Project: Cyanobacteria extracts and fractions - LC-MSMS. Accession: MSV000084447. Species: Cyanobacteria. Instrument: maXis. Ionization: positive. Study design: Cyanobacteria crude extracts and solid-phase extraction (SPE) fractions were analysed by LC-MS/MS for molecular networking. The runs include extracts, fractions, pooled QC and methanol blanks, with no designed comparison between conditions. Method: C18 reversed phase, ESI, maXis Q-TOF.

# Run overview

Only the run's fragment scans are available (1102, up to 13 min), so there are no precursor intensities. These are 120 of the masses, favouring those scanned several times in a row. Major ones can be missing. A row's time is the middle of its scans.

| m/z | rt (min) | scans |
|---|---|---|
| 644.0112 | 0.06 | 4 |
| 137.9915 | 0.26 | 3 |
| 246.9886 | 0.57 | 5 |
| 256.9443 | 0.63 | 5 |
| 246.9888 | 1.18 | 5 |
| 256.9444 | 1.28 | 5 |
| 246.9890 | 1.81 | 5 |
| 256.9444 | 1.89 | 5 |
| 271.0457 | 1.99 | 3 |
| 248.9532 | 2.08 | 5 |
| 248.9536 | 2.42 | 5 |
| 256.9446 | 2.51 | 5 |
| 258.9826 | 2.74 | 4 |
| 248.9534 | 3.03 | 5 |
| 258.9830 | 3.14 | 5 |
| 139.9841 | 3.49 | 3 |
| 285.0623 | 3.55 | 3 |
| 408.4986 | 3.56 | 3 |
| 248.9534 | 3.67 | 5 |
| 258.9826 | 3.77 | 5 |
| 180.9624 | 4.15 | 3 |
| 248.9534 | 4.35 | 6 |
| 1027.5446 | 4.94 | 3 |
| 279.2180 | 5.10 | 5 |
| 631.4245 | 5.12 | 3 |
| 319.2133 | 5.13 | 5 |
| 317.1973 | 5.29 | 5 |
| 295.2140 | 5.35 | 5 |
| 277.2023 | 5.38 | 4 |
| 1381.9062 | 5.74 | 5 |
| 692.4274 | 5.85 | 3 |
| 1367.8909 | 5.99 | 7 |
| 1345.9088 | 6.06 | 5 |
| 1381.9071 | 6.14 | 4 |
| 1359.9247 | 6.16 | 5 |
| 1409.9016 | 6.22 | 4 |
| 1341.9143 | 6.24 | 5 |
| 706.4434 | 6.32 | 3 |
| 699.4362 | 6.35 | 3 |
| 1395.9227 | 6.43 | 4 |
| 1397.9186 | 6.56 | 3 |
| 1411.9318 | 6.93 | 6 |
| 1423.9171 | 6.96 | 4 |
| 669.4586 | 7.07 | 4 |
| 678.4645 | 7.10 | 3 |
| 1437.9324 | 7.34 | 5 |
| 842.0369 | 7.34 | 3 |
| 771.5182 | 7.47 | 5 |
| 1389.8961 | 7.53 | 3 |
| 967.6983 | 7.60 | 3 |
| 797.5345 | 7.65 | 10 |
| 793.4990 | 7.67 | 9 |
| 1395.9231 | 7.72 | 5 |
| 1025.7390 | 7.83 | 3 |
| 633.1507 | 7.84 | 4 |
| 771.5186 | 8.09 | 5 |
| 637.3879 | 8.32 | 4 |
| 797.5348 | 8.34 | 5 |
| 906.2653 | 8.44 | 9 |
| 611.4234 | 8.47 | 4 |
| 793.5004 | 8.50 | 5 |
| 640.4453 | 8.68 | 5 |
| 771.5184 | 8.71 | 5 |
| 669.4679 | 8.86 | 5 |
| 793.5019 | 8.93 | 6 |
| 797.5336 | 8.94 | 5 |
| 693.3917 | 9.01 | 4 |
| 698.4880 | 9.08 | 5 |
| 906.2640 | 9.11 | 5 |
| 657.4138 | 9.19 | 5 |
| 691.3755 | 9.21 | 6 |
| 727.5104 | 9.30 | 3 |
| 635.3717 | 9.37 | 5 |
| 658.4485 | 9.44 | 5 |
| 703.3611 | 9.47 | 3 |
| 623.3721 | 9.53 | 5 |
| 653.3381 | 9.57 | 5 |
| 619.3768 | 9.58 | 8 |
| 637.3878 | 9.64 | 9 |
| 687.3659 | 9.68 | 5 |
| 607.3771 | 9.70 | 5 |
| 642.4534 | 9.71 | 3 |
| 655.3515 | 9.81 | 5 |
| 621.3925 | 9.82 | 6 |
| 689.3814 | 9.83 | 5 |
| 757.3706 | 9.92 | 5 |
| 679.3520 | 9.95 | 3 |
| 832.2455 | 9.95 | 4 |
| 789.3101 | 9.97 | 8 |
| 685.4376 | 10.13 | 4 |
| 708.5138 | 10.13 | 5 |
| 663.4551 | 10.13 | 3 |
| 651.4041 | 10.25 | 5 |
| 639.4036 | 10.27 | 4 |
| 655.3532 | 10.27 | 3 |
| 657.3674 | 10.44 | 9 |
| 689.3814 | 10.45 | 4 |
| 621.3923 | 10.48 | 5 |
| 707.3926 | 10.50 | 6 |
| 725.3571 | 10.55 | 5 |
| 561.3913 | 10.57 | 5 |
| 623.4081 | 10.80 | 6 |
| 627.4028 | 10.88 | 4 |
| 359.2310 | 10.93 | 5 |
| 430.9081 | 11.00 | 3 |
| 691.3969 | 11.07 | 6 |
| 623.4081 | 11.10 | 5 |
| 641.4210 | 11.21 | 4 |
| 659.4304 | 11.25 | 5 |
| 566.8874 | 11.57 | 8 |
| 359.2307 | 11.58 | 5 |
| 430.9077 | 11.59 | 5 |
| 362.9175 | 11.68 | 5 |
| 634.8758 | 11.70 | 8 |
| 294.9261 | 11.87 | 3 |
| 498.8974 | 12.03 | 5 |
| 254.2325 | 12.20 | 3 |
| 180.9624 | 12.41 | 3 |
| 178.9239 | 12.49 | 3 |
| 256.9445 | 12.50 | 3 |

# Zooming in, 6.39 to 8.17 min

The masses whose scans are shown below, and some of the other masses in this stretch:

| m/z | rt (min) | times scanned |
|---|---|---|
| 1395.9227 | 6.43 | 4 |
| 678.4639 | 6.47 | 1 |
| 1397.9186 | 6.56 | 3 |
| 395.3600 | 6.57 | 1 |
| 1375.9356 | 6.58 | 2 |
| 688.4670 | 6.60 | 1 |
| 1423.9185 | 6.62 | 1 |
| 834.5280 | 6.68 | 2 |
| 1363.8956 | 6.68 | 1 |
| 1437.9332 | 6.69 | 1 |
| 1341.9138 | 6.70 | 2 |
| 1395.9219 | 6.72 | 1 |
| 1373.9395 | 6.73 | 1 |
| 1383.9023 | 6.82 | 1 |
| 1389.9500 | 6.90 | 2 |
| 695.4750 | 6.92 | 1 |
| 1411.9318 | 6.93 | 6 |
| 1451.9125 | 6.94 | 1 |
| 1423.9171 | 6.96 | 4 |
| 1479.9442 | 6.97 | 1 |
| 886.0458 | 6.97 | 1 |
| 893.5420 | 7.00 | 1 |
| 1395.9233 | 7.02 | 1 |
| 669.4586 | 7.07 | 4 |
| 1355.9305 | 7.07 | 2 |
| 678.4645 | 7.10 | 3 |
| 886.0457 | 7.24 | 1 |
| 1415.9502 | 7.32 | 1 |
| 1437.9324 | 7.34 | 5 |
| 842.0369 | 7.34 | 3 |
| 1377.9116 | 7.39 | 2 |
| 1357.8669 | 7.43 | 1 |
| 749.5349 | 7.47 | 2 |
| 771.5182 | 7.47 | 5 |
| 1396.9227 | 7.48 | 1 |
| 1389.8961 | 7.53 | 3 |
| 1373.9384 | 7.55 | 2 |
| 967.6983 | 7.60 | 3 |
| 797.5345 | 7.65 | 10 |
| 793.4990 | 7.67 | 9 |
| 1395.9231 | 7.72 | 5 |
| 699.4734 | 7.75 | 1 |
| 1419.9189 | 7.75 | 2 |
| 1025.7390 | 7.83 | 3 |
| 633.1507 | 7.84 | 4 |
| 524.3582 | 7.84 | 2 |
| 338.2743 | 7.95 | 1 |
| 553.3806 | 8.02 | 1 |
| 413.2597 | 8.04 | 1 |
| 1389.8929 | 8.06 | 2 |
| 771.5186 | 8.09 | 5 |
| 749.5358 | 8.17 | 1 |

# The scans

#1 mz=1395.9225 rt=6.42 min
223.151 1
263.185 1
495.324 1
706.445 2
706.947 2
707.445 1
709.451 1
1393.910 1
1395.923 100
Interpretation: The ion is C74H132NaO22+. This ion alone may not settle the call.

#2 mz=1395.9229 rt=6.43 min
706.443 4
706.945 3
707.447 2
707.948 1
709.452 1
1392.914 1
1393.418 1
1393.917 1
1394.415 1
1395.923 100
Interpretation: The ion is C74H132NaO22+. This ion alone may not settle the call.

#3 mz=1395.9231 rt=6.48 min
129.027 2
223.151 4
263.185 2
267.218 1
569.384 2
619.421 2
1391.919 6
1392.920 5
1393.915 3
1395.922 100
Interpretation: The ion is C74H132NaO22+. This ion alone may not settle the call.

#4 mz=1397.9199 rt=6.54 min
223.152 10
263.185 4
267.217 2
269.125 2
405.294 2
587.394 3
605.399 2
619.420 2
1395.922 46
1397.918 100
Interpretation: The ion is C77H130NaO20+. This ion alone may not settle the call.

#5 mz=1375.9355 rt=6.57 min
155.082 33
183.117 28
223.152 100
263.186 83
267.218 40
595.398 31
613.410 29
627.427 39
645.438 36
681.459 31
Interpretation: [M+H]+ of C77H130O20; a weak lead is swinholide B, COC1CC(C)OC(CCC(C)C(O)C(C)C2OC(=O)C=CC(C)=CCC(O)CC3C=CCC(CC(OC)C(C)C(O)CC(O)C(C)C(C(C)C(O)C(C)CCC4CC(OC)CC(C)O4)OC(=O)C=CC(C)=CCC(O)CC4C=CCC(CC(OC)CC(O)CC(O)C2C)O4)O3)C1 or something close to it. Some main peaks are unassigned, so the spectrum may be mixed.

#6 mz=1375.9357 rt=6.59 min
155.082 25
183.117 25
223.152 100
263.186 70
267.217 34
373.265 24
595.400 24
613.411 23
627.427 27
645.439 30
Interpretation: [M+H]+ of C77H130O20; a weak lead is swinholide B, COC1CC(C)OC(CCC(C)C(O)C(C)C2OC(=O)C=CC(C)=CCC(O)CC3C=CCC(CC(OC)C(C)C(O)CC(O)C(C)C(C(C)C(O)C(C)CCC4CC(OC)CC(C)O4)OC(=O)C=CC(C)=CCC(O)CC4C=CCC(CC(OC)CC(O)CC(O)C2C)O4)O3)C1 or something close to it. Some main peaks are unassigned, so the spectrum may be mixed.

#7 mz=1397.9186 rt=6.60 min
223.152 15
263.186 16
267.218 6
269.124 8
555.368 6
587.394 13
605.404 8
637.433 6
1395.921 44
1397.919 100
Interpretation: Comes out with scan 5, and the two masses fit one molecule, C77H130O20, as [M+H]+ there and [M+Na]+ here. The ion is then C77H130NaO20+.

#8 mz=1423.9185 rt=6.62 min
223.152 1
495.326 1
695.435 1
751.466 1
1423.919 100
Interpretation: Ion formula probably C75H132NaO23+. This ion alone may not settle the call.

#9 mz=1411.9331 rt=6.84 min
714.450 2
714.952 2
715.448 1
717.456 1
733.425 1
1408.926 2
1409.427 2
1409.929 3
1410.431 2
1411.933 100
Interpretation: Ion formula probably C78H132NaO20+. A better scan would help confirm this.

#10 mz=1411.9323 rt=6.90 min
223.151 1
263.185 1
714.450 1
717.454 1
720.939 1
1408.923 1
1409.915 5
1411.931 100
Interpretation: Ion formula probably C78H132NaO20+. A better scan would help confirm this.

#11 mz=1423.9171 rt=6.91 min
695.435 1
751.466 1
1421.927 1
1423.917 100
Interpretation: Ion formula probably C75H132NaO23+. This ion alone may not settle the call.

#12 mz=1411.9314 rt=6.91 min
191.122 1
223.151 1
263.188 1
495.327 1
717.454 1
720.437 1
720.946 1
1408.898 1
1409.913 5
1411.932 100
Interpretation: Ion formula probably C78H132NaO20+. A better scan would help confirm this.

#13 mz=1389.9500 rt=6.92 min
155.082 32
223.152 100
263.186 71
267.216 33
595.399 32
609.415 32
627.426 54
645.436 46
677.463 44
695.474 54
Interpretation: [M+H]+ of C78H132O20; a weak lead is COC1CC(C)OC(CCC(C)C(O)C(C)C2OC(=O)C=CC(C)=CCC(O)CC3C=CCC(CC(OC)C(C)C(O)CC(O)C(C)C(O)C(C)C(C(C)CCC4CC(OC)CC(C)O4)OC(=O)C=CC(C)=CCC(O)CC4C=CCC(CC(OC)C(C)C(O)CC(O)C2C)O4)O3)C1 or something close to it. Some main peaks are unassigned, so the spectrum may be mixed.

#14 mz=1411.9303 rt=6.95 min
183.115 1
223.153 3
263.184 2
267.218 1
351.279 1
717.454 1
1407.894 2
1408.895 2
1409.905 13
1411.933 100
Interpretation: Appears at about the same time as scan 13, and the two masses fit one molecule, C78H132O20, as [M+H]+ there and [M+Na]+ here. The ion is then C78H132NaO20+.

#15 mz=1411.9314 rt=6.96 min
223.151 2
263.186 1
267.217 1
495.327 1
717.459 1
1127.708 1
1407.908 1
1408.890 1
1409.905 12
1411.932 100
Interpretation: Elutes with scan 13, and together they fit one molecule, C78H132O20, as [M+H]+ there and [M+Na]+ here. So this ion is probably C78H132NaO20+.

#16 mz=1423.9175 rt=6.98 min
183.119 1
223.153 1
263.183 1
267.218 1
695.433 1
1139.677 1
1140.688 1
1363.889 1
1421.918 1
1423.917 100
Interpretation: Ion formula probably C75H132NaO23+. This ion alone may not settle the call.

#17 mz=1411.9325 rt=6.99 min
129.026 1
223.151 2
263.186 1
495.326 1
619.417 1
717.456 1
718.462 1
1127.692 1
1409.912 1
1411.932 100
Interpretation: Elutes with scan 13, and together they fit one molecule, C78H132O20, as [M+H]+ there and [M+Na]+ here. The ion is then C78H132NaO20+.
Peak assignments: 1411.932 C78H132NaO20+ precursor; 263.186 C13H27O5+; 223.151 C10H23O5+
Structure candidates for C78H132O20 [M+Na]+, most likely first: Swinholide A, COC1CC(C)OC(CCC(C)C(O)C(C)C2OC(=O)C=CC(C)=CCC(O)CC3C=CCC(CC(OC)C(C)C(O)CC(O)C(C)C(C(C)C(O)C(C)CCC4CC(OC)CC(C)O4)OC(=O)C=CC(C)=CCC(O)CC4C=CCC(CC(OC)C(C)C(O)CC(O)C2C)O4)O3)C1 0.14; COC1CC(C)OC(CCC(C)C2OC(=O)C=CC(C)=CCC(O)CC3C=CCC(CC(OC)C(C)C(O)CC(O)C(C)C(O)C(C)C(C(C)CCC4CC(OC)CC(C)O4)OC(=O)C=CC(C)=CCC(O)CC4C=CCC(CC(OC)C(C)C(O)CC(O)C(C)C(O)C2C)O4)O3)C1 0.09; COC1CC(C)OC(CCC(C)C(O)C(C)C(O)C(C)C2CC(O)C(C)C(OC)CC3CC=CC(CC(O)CC=C(C)C=CC(=O)OC(C(C)CCC4CC(OC)CC(C)O4)C(C)C(O)C(C)C(O)CC(O)C(C)C(OC)CC4CC=CC(CC(O)CC=C(C)C=CC(=O)O2)O4)O3)C1 0.08; COC1CC(C)OC(CCC(C)C(O)C(C)C2OC(=O)C=CC(C)=CCC(O)CC3C=CCC(CC(OC)C(C)C(O)CC(O)C(C)C(O)C(C)C(C(C)CCC4CC(OC)CC(C)O4)OC(=O)C=CC(C)=CCC(O)CC4C=CCC(CC(OC)C(C)C(O)CC(O)C2C)O4)O3)C1 0.05; isoswinholide B, COC1CC(C)OC(CCC(C)C(O)C(C)C(O)C(C)C2CC(O)C(C)C(OC)CC3CC=CC(CC(O)CC=C(C)C=CC(=O)OC(C(C)C(O)C(C)CCC4CC(OC)CC(C)O4)C(C)C(O)CC(O)C(C)C(OC)CC4CC=CC(CC(O)CC=C(C)C=CC(=O)O2)O4)O3)C1 0.04; something else 0.60

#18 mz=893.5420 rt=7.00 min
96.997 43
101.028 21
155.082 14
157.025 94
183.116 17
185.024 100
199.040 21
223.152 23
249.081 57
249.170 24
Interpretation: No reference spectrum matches. No formula scored well.

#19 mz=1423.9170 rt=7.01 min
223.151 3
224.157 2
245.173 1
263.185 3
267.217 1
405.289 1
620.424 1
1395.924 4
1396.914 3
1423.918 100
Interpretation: Ion formula probably C75H132NaO23+. This ion alone may not settle the call.

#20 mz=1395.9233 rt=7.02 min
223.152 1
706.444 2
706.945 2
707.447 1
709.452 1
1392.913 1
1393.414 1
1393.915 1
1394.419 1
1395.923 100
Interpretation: The ion is C74H132NaO22+. This ion alone may not settle the call.

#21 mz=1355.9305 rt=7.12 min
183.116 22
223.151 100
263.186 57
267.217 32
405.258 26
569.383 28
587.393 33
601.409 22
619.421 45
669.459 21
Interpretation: Likely Symplocolide A, COC1CC(O)CC(=O)OC(C(C)C(O)C(C)CCC2CC(OC)CC(C)O2)C(C)C(O)CC(O)C(C)C(OC)CC2CC=CC(CC(OC)CC(O)CC(=O)OC(C(C)C(O)C(C)CCC3CC(OC)CC(C)O3)C(C)C(O)CC(O)C(C)C(OC)CC3CC=CC(C1)O3)O2 or a close isomer (C74H132O22, [M+H-H2O]+). Some main peaks are unassigned, so the spectrum may be mixed.

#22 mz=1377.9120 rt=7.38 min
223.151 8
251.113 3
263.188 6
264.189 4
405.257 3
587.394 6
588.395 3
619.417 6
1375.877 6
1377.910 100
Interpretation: Ion formula probably C74H130NaO21+. This ion alone may not settle the call.

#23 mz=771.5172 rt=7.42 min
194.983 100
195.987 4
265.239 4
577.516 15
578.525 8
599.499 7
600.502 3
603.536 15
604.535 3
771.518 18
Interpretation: Ion formula probably C40H77NaO10P+.

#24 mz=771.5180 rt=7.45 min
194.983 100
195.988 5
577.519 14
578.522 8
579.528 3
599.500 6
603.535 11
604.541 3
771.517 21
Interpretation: Ion formula probably C40H77NaO10P+.

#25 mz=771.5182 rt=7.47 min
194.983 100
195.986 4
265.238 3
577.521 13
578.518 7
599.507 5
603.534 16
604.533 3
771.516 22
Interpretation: Ion formula probably C40H77NaO10P+.

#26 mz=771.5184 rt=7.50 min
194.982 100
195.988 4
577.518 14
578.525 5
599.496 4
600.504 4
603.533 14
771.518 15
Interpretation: Ion formula probably C40H77NaO10P+.

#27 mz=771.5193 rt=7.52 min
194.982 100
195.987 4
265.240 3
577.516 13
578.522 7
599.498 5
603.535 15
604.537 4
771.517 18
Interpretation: Ion formula probably C40H77NaO10P+.

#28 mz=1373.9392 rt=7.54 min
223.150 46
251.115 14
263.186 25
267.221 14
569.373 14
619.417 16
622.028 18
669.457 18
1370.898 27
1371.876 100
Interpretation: Ion formula probably C74H133O22+. Some main peaks are unassigned, so the spectrum may be mixed.

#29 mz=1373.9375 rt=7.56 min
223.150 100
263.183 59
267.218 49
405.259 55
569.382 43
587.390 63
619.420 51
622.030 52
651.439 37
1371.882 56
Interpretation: [M+H]+ of C74H132O22; a weak lead is Symplocolide A, COC1CC(O)CC(=O)OC(C(C)C(O)C(C)CCC2CC(OC)CC(C)O2)C(C)C(O)CC(O)C(C)C(OC)CC2CC=CC(CC(OC)CC(O)CC(=O)OC(C(C)C(O)C(C)CCC3CC(OC)CC(C)O3)C(C)C(O)CC(O)C(C)C(OC)CC3CC=CC(C1)O3)O2 or something close to it. Some main peaks are unassigned, so the spectrum may be mixed.

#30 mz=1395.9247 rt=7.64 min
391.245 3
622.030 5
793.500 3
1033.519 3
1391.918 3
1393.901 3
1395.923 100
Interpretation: Ion formula probably C74H132NaO22+. This ion alone may not settle the call.

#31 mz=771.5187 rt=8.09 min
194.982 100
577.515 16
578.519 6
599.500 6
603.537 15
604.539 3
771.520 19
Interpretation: Ion formula probably C40H77NaO10P+.

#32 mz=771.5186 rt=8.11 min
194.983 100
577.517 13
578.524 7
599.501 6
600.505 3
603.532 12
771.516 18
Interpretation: Ion formula probably C40H77NaO10P+.

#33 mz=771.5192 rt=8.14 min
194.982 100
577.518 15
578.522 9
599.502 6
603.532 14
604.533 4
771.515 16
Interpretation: Ion formula probably C40H77NaO10P+.

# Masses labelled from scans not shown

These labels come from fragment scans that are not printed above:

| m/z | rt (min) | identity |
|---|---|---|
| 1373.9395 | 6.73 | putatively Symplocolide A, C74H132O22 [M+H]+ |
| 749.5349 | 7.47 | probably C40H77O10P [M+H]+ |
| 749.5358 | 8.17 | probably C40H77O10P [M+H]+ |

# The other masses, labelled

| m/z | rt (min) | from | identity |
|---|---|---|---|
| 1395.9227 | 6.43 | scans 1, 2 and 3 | probably C74H132NaO22+ |
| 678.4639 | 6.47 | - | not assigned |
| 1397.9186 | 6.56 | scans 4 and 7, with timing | probably [M+Na]+ of the molecule that gives 1375.9356 (tentatively swinholide B or an isomer) |
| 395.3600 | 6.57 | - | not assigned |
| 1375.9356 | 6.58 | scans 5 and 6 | tentatively swinholide B or an isomer, C77H130O20 [M+H]+ (the spectrum may be mixed) |
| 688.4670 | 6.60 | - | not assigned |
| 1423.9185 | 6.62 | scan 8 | tentatively C75H132NaO23+ |
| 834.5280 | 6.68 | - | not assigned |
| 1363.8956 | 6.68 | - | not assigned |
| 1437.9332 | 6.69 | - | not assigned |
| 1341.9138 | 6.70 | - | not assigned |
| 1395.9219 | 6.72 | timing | probably [M+Na]+ of the molecule that gives 1373.9395 (putatively Symplocolide A) |
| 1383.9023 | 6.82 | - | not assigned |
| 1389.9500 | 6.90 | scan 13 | tentatively COC1CC(C)OC(CCC(C)C(O)C(C)C2OC(=O)C=CC(C)=CCC(O)CC3C=CCC(CC(OC)C(C)C(O)CC(O)C(C)C(O)C(C)C(C(C)CCC4CC(OC)CC(C)O4)OC(=O)C=CC(C)=CCC(O)CC4C=CCC(CC(OC)C(C)C(O)CC(O)C2C)O4)O3)C1 or an isomer, C78H132O20 [M+H]+ (the spectrum may be mixed) |
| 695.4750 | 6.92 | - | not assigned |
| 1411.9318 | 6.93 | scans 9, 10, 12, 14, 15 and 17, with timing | probably [M+Na]+ of the molecule that gives 1389.9500 (C78H132O20) |
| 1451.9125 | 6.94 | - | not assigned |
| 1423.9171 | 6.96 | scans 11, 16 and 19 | tentatively C75H132NaO23+ |
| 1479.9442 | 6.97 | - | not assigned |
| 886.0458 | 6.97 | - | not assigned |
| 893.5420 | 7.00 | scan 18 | not assigned |
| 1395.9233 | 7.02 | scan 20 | probably C74H132NaO22+ |
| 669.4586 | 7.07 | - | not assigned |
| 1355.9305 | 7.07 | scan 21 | likely Symplocolide A or an isomer, C74H132O22 [M+H-H2O]+ (the spectrum may be mixed) |
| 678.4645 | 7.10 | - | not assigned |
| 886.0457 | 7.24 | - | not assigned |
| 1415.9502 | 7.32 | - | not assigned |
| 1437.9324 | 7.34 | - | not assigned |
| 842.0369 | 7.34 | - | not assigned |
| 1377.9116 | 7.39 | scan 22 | tentatively C74H130NaO21+ |
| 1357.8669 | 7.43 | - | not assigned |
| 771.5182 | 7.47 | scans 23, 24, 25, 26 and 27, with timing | probably [M+Na]+ of the molecule that gives 749.5349 (C40H77O10P) |
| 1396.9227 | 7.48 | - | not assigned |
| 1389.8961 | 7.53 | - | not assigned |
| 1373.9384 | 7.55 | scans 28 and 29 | tentatively Symplocolide A or an isomer, C74H132O22 [M+H]+ (the spectrum may be mixed) |
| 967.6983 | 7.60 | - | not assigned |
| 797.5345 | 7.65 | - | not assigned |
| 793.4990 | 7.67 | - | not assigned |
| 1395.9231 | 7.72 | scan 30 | tentatively C74H132NaO22+ |
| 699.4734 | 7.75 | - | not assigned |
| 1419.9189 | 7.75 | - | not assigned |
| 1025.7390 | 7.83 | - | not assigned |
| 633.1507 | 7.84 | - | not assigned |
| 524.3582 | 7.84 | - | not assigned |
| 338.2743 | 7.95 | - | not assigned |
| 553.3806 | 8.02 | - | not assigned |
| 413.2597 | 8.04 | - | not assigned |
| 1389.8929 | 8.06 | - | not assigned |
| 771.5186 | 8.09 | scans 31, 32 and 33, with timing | probably [M+Na]+ of the molecule that gives 749.5358 (C40H77O10P) |

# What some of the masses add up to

- At 6.58 min, 2 masses probably come from one molecule, tentatively swinholide B or an isomer (C77H130O20): 1375.9356 [M+H]+ and 1397.9186 [M+Na]+.
- At 6.73 min, 2 masses probably come from one molecule, putatively Symplocolide A (C74H132O22): 1373.9395 [M+H]+ and 1395.9219 [M+Na]+.
- At 6.90 min, 2 masses probably come from one molecule, tentatively COC1CC(C)OC(CCC(C)C(O)C(C)C2OC(=O)C=CC(C)=CCC(O)CC3C=CCC(CC(OC)C(C)C(O)CC(O)C(C)C(O)C(C)C(C(C)CCC4CC(OC)CC(C)O4)OC(=O)C=CC(C)=CCC(O)CC4C=CCC(CC(OC)C(C)C(O)CC(O)C2C)O4)O3)C1 or an isomer (C78H132O20): 1389.9500 [M+H]+ and 1411.9318 [M+Na]+.
- At 7.47 min, 2 masses probably come from one molecule, C40H77O10P: 749.5349 [M+H]+ and 771.5182 [M+Na]+.
- At 8.17 min, 2 masses probably come from one molecule, C40H77O10P: 749.5358 [M+H]+ and 771.5186 [M+Na]+.